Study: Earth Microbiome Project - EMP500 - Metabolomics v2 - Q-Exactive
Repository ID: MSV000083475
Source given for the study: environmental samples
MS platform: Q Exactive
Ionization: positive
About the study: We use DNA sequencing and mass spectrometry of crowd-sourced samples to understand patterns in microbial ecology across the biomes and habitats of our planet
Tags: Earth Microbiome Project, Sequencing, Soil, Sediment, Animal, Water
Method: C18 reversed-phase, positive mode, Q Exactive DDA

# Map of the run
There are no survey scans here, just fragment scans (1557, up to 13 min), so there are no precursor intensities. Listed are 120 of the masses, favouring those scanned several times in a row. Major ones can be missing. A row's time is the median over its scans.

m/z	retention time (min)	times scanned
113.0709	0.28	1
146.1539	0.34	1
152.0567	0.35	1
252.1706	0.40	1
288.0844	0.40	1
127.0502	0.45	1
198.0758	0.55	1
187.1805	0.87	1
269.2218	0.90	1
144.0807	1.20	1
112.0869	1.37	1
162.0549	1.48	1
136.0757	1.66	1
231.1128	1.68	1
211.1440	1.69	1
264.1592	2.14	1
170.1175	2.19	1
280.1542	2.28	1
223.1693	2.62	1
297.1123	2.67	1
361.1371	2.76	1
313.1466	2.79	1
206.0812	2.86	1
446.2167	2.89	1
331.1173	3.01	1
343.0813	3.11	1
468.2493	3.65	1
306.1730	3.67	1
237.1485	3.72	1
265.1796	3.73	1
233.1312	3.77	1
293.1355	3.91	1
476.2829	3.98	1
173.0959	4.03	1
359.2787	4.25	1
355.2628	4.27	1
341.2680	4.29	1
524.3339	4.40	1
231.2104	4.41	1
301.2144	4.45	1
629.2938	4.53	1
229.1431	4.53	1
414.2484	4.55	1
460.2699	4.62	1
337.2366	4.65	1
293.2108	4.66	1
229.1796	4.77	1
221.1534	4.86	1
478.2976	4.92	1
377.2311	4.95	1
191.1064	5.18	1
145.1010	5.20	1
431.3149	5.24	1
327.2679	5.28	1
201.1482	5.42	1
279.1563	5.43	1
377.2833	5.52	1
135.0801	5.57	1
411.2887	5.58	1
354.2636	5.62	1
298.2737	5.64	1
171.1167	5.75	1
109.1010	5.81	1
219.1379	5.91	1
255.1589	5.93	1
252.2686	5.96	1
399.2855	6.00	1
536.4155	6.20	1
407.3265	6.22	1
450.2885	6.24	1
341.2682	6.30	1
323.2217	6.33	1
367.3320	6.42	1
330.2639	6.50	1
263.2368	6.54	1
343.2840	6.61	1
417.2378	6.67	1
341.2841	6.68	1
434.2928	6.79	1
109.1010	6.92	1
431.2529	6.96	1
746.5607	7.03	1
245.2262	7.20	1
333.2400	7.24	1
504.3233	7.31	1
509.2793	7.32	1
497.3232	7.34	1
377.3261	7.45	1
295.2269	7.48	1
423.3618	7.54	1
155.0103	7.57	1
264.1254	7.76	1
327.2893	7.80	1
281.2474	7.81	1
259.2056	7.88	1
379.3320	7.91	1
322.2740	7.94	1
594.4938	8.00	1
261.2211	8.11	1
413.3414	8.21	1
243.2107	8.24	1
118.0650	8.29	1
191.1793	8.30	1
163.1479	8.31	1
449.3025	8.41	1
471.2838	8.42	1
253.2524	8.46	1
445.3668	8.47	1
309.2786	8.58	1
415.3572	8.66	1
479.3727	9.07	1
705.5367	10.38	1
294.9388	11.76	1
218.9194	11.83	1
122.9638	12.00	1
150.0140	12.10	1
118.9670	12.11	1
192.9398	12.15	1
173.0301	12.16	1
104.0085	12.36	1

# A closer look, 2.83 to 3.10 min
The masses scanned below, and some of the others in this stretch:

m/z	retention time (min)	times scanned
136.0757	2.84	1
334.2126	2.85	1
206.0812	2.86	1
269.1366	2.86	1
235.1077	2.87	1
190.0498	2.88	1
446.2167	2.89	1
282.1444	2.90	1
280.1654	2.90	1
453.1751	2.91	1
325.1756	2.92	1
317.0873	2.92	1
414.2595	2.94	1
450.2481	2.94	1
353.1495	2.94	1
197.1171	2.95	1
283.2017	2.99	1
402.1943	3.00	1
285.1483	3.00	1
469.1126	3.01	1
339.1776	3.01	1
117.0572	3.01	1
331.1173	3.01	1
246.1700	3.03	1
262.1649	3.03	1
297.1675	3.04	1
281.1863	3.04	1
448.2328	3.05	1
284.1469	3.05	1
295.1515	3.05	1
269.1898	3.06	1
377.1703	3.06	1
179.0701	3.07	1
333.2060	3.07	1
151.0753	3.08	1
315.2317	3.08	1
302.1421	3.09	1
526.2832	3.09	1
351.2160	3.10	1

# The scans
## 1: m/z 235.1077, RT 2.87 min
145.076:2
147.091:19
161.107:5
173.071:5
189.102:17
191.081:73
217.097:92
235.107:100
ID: Composition C12H15N2O3+; not identified further. Class: Diazanaphthalenes.
Peak assignments:
  147.091 = C9H11N2+ (loss of C3H4O3)
  161.107 = C10H13N2+ (loss of C2H2O3)
  173.071 = C10H9N2O+ (loss of C2H6O2)
  189.102 = C11H13N2O+ (loss of CH2O2)
  191.081 = C10H11N2O2+ (loss of C2H4O)
  217.097 = C12H13N2O2+ (loss of H2O)
  235.107 = C12H15N2O3+ precursor

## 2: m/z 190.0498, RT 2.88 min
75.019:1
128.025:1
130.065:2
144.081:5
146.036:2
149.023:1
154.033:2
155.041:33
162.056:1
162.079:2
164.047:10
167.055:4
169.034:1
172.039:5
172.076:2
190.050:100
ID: Best ion formula, uncertain: C10H8NO3+. This spectrum alone may not be enough to confirm it.

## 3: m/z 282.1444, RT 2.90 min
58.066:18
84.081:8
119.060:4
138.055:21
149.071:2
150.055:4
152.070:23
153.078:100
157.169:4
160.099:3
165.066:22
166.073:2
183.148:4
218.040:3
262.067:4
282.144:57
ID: Candidate ion formulas, none certain: C13H20N3O4+, score 0.62. If right, neutral C13H19N3O4, [M+H]+. Under C13H20N3O4+: peaks explained: 165.066 C8H9N2O2+, 152.070 C8H10NO2+, 138.055 C7H8NO2+, 84.081 C5H10N+, 58.066 C3H8N+.

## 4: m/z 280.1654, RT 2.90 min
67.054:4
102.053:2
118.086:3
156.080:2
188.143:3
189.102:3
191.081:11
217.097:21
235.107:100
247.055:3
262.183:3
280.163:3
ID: Best ion formula, uncertain: C14H22N3O3+.
Peak assignments:
  191.081 = C10H11N2O2+ (loss of C4H11NO)
  217.097 = C12H13N2O2+
  235.107 = C12H15N2O3+ (loss of C2H7N)
  280.163 = C14H22N3O3+ precursor

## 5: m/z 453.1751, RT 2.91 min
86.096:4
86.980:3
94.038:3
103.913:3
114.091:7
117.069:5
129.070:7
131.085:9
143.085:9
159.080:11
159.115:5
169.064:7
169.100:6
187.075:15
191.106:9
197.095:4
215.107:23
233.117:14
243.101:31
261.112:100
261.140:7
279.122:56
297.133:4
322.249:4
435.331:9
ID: C22H29O10+; most likely C22H28O10 as [M+H]+. No structure assigned.
Peak assignments:
  117.069 = C9H9+
  129.070 = C10H9+
  131.085 = C10H11+
  143.085 = C11H11+
  159.080 = C11H11O+
  169.064 = C12H9O+
  169.100 = C13H13+
  187.075 = C12H11O2+
  191.106 = C12H15O2+
  197.095 = C14H13O+
  215.107 = C14H15O2+
  233.117 = C14H17O3+
  243.101 = C15H15O3+
  261.112 = C15H17O4+ (loss of C7H12O6)
  279.122 = C15H19O5+ (loss of C7H10O5)

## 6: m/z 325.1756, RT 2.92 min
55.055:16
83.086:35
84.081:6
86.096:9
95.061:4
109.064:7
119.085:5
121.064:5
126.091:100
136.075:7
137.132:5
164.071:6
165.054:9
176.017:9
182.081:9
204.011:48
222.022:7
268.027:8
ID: Best ion formula, uncertain: C16H25N2O5+. This ion alone may not settle the call.
Peak assignments:
  55.055 = C4H7+
  83.086 = C6H11+
  84.081 = C5H10N+
  86.096 = C5H12N+
  95.061 = C5H7N2+
  109.064 = C7H9O+
  119.085 = C9H11+
  121.064 = C8H9O+
  126.091 = C7H12NO+ (loss of C9H13NO4)
  136.075 = C8H10NO+ (loss of C8H15NO4)
  137.132 = C10H17+ (loss of C6H8N2O5)
  164.071 = C9H10NO2+ (loss of C7H15NO3)
  165.054 = C9H9O3+ (loss of C7H16N2O2)
  182.081 = C9H12NO3+ (loss of C7H13NO2)

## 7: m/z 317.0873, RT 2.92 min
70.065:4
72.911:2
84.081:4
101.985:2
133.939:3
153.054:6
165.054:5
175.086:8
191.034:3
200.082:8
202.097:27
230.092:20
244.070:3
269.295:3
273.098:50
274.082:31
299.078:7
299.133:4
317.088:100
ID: C14H13N4O5+; most likely C14H12N4O5 as [M+H]+. No structure assigned.
Peak assignments:
  70.065 = C4H8N+
  153.054 = C8H9O3+ (loss of C6H4N4O2)
  165.054 = C9H9O3+ (loss of C5H4N4O2)
  175.086 = C10H11N2O+ (loss of C4H2N2O4)
  200.082 = C11H10N3O+ (loss of C3H3NO4)
  202.097 = C11H12N3O+ (loss of C3HNO4)
  230.092 = C12H12N3O2+ (loss of C2HNO3)
  273.098 = C13H13N4O3+ (loss of CO2)
  274.082 = C13H12N3O4+ (loss of HNCO)
  317.088 = C14H13N4O5+ precursor

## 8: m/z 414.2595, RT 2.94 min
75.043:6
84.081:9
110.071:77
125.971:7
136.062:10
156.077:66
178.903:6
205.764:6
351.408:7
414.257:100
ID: Small ions: 156.077 C6H10N3O2+, 136.062 C5H6N5+, 110.071 C5H8N3+, 84.081 C5H10N+. Commonly read as 110.071 (histidine immonium), though other structures fit. Candidate ion formulas, none certain: C20H36N3O6+, score 0.38.

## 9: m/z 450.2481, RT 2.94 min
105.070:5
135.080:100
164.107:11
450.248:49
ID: C24H36NO7+ fits the precursor's mass; [M+H]+ of C24H35NO7. Structure not assigned.
Peak assignments:
  105.070 = C8H9+
  135.080 = C9H11O+
  164.107 = C10H14NO+
  450.248 = C24H36NO7+ precursor

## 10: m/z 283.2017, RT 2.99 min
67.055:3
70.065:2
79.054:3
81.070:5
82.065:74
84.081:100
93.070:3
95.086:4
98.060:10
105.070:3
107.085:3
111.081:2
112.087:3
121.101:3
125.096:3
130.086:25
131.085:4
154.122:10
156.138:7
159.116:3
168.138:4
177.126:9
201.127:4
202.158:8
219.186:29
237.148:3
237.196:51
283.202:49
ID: Composition C15H27N2O3+; not identified further. Class: Carboxylic acids and derivatives.
Peak assignments:
  81.070 = C6H9+
  82.065 = C5H8N+
  84.081 = C5H10N+ (loss of C10H17NO3)
  98.060 = C5H8NO+ (loss of C10H19NO2)
  130.086 = C6H12NO2+ (loss of C9H15NO)
  154.122 = C9H16NO+ (loss of C6H11NO2)
  156.138 = C9H18NO+ (loss of C6H9NO2)
  177.126 = C12H17O+ (loss of C3H10N2O2)
  202.158 = C14H20N+
  219.186 = C14H23N2+ (loss of CH2O2 + H2O)
  237.196 = C14H25N2O+ (loss of CH2O2)
  283.202 = C15H27N2O3+ precursor

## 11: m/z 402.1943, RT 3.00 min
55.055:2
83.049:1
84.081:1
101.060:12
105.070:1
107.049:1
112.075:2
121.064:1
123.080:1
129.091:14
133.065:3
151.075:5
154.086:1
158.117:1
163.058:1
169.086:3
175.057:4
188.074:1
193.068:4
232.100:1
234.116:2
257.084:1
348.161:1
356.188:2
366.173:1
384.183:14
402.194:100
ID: C19H32NO6S+; most likely C19H31NO6S as [M+H]+. No structure assigned.
Peak assignments:
  55.055 = C4H7+
  83.049 = C5H7O+
  84.081 = C5H10N+
  101.060 = C5H9O2+
  105.070 = C8H9+
  112.075 = C6H10NO+
  123.080 = C8H11O+
  129.091 = C7H13O2+
  133.065 = C9H9O+
  151.075 = C9H11O2+
  154.086 = C8H12NO2+
  158.117 = C8H16NO2+
  163.058 = C10H11S+
  169.086 = C9H13O3+
  175.057 = C11H11S+
  188.074 = C8H14NO2S+
  193.068 = C11H13OS+
  234.116 = C10H20NO3S+ (loss of C9H12O3)
  356.188 = C18H30NO4S+ (loss of CH2O2)
  366.173 = C19H28NO4S+ (loss of 2 H2O)
  384.183 = C19H30NO5S+ (loss of H2O)
  402.194 = C19H32NO6S+ precursor

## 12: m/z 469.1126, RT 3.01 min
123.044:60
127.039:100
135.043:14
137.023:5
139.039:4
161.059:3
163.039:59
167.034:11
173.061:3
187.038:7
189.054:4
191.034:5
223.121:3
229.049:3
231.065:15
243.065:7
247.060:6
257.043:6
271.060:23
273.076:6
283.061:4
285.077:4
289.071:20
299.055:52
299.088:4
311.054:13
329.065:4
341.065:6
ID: C24H21O10+; most likely C24H20O10 as [M+H]+. No structure assigned. Class: Flavonoids.
Peak assignments:
  123.044 = C7H7O2+
  127.039 = C6H7O3+
  135.043 = C8H7O2+
  137.023 = C7H5O3+
  163.039 = C9H7O3+
  167.034 = C8H7O4+
  187.038 = C11H7O3+
  191.034 = C10H7O4+
  231.065 = C13H11O4+
  243.065 = C14H11O4+
  247.060 = C13H11O5+
  257.043 = C14H9O5+
  271.060 = C15H11O5+ (loss of C9H10O5)
  273.076 = C15H13O5+ (loss of C9H8O5)
  289.071 = C15H13O6+ (loss of C9H8O4)
  299.055 = C16H11O6+ (loss of C8H10O4)
  311.054 = C17H11O6+ (loss of C7H10O4)
  329.065 = C17H13O7+ (loss of C7H8O3)
  341.065 = C18H13O7+ (loss of C6H8O3)

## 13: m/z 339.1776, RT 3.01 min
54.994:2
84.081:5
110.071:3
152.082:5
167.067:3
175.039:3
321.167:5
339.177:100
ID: Formula C14H22N6O4 ([M+H]+), rings plus double bonds: 7. No structure assigned.
Peak assignments:
  84.081 = C5H10N+
  110.071 = C5H8N3+
  152.082 = C7H10N3O+ (loss of C7H13N3O3)
  175.039 = C10H7O3+ (loss of C4H16N6O)
  321.167 = C14H21N6O3+ (loss of H2O)
  339.177 = C14H23N6O4+ precursor

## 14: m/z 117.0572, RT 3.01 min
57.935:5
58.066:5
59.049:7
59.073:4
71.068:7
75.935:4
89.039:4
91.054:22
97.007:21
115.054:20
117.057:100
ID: Small ions: 89.039 C7H5+.

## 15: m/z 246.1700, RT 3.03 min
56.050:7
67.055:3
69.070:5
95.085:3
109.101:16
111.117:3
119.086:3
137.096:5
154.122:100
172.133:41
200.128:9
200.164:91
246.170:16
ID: Composition C12H24NO4+; not identified further. Class: Carboxylic acids and derivatives.
Peak assignments:
  56.050 = C3H6N+ (loss of C9H18O4)
  69.070 = C5H9+ (loss of C7H15NO4)
  109.101 = C8H13+ (loss of C4H11NO4)
  137.096 = C9H13O+
  154.122 = C9H16NO+ (loss of C3H8O3)
  172.133 = C9H18NO2+ (loss of C3H6O2)
  200.128 = C10H18NO3+ (loss of C2H6O)
  200.164 = C11H22NO2+ (loss of CH2O2)
  246.170 = C12H24NO4+ precursor

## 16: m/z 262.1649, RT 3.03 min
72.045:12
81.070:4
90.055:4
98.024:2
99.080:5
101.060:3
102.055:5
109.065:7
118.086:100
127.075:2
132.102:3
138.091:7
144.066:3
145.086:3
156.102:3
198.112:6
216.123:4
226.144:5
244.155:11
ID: Composition C12H24NO5+; not identified further.
Peak assignments:
  72.045 = C3H6NO+ (loss of C9H18O4)
  81.070 = C6H9+ (loss of C6H15NO5)
  90.055 = C3H8NO2+ (loss of C9H16O3)
  99.080 = C6H11O+ (loss of C6H13NO4)
  102.055 = C4H8NO2+ (loss of C8H16O3)
  109.065 = C7H9O+
  118.086 = C5H12NO2+ (loss of C7H12O3)
  138.091 = C8H12NO+
  198.112 = C10H16NO3+
  226.144 = C12H20NO3+ (loss of 2 H2O)
  244.155 = C12H22NO4+ (loss of H2O)

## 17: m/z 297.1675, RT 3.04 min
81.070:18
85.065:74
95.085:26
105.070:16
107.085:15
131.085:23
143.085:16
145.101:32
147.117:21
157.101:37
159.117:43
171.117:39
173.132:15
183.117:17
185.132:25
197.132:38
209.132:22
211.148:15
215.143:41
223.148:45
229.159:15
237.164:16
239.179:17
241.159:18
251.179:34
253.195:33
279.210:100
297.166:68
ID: Small ions: 173.132 C13H17+, 171.117 C13H15+, 159.117 C12H15+, 157.101 C12H13+, 147.117 C11H15+, 145.101 C11H13+, 143.085 C11H11+, 131.085 C10H11+, 107.085 C8H11+, 105.070 C8H9+, 95.085 C7H11+, 85.065 C5H9O+, 81.070 C6H9+.

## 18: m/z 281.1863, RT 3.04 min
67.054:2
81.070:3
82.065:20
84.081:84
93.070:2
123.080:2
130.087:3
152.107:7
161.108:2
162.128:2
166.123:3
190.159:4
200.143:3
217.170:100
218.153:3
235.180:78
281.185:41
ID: Best ion formula, uncertain: C15H25N2O3+.
Peak assignments:
  82.065 = C5H8N+ (loss of C10H17NO3)
  84.081 = C5H10N+ (loss of C10H15NO3)
  152.107 = C9H14NO+ (loss of C6H11NO2)
  190.159 = C13H20N+ (loss of C2H5NO3)
  217.170 = C14H21N2+ (loss of CH2O2 + H2O)
  235.180 = C14H23N2O+ (loss of CH2O2)
  281.185 = C15H25N2O3+ precursor

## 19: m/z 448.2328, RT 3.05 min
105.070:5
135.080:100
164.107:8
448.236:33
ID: Candidate ion formulas, none certain: C24H34NO7+, score 0.85. Under C24H34NO7+: assigned ions: 164.107 C10H14NO+, 135.080 C9H11O+, 105.070 C8H9+.

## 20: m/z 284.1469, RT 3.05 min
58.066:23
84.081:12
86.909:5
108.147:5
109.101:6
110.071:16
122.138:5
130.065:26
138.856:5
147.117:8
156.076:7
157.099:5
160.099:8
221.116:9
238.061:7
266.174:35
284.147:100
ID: Composition C12H23NNaO5+; not identified further. This ion alone may not settle the call.

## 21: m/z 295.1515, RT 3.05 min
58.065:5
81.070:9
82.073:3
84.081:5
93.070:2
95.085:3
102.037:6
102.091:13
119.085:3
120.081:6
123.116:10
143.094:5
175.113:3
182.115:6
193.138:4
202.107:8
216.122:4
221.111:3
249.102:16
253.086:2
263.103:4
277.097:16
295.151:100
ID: Small ions: 123.116 C9H15+, 120.081 C8H10N+, 119.085 C9H11+, 102.091 C5H12NO+, 95.085 C7H11+, 93.070 C7H9+, 84.081 C5H10N+, 81.070 C6H9+, 58.065 C3H8N+. Commonly read as 120.081 (phenylalanine immonium), 84.081 (lysine or pipecolate immonium), though other structures fit.

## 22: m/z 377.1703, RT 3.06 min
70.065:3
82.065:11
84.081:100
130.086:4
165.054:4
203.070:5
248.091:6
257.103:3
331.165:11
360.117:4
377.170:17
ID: Best ion formula, uncertain: C19H25N2O6+. This ion alone may not settle the call.
Peak assignments:
  82.065 = C5H8N+
  84.081 = C5H10N+
  165.054 = C9H9O3+
  203.070 = C12H11O3+ (loss of C7H14N2O3)
  248.091 = C13H14NO4+ (loss of C6H11NO2)
  331.165 = C18H23N2O4+ (loss of CH2O2)
  377.170 = C19H25N2O6+ precursor

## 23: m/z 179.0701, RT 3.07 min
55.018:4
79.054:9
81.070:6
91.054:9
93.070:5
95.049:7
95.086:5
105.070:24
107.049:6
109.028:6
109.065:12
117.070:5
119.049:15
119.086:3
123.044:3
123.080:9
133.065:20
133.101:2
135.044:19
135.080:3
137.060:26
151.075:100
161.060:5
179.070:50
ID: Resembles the [M+H-H2O]+ spectrum of 1-acetyl-2,4-dimethoxybenzene (COc1ccc(C(C)=O)c(OC)c1, m/z 163.0754); the precursor differs by +O. Ion formula C10H11O3+. The scaffold is a hypothesis.
Peak assignments:
  55.018 = C3H3O+ (loss of C7H8O2)
  79.054 = C6H7+ (loss of C4H4O3)
  91.054 = C7H7+ (loss of C3H4O3)
  95.049 = C6H7O+ (loss of C4H4O2)
  95.086 = C7H11+ (loss of C3O3)
  105.070 = C8H9+ (loss of C2H2O3)
  107.049 = C7H7O+ (loss of C3H4O2)
  117.070 = C9H9+ (loss of CH2O3)
  119.049 = C8H7O+ (loss of C2H4O2)
  123.044 = C7H7O2+ (loss of C3H4O)
  123.080 = C8H11O+ (loss of C2O2)
  133.065 = C9H9O+ (loss of CH2O2)
  135.044 = C8H7O2+ (loss of C2H4O)
  135.080 = C9H11O+ (loss of CO2)
  137.060 = C8H9O2+ (loss of C2H2O)
  151.075 = C9H11O2+ (loss of CO)
  161.060 = C10H9O2+ (loss of H2O)
  179.070 = C10H11O3+ precursor

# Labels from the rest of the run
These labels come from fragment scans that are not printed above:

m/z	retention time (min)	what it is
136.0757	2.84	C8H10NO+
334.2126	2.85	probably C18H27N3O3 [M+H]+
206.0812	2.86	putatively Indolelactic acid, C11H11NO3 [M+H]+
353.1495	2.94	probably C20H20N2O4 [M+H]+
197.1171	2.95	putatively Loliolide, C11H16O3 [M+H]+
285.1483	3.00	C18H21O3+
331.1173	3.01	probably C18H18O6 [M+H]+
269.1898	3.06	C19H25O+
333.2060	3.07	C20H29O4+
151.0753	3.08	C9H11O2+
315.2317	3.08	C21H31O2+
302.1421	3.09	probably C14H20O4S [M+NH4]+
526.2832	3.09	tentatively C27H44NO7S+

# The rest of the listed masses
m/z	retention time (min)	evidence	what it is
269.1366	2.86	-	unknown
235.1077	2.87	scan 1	C12H15N2O3+
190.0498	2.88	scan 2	tentatively C10H8NO3+
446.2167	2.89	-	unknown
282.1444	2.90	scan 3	unknown
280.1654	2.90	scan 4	tentatively C14H22N3O3+
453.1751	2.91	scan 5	probably C22H28O10 [M+H]+
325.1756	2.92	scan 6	tentatively C16H25N2O5+
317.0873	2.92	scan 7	probably C14H12N4O5 [M+H]+
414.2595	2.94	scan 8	unknown
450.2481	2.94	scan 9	probably C24H35NO7 [M+H]+
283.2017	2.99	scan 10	C15H27N2O3+
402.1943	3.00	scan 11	probably C19H31NO6S [M+H]+
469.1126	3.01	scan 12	probably C24H20O10 [M+H]+
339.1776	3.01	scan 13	probably C14H22N6O4 [M+H]+
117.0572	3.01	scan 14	unknown
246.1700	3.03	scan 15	C12H24NO4+
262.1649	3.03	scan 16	C12H24NO5+
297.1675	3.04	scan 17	unknown
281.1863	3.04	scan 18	tentatively C15H25N2O3+
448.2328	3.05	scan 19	unknown
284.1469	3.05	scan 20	probably C12H23NNaO5+
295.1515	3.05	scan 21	unknown
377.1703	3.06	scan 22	tentatively C19H25N2O6+
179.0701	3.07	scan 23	C10H11O3+
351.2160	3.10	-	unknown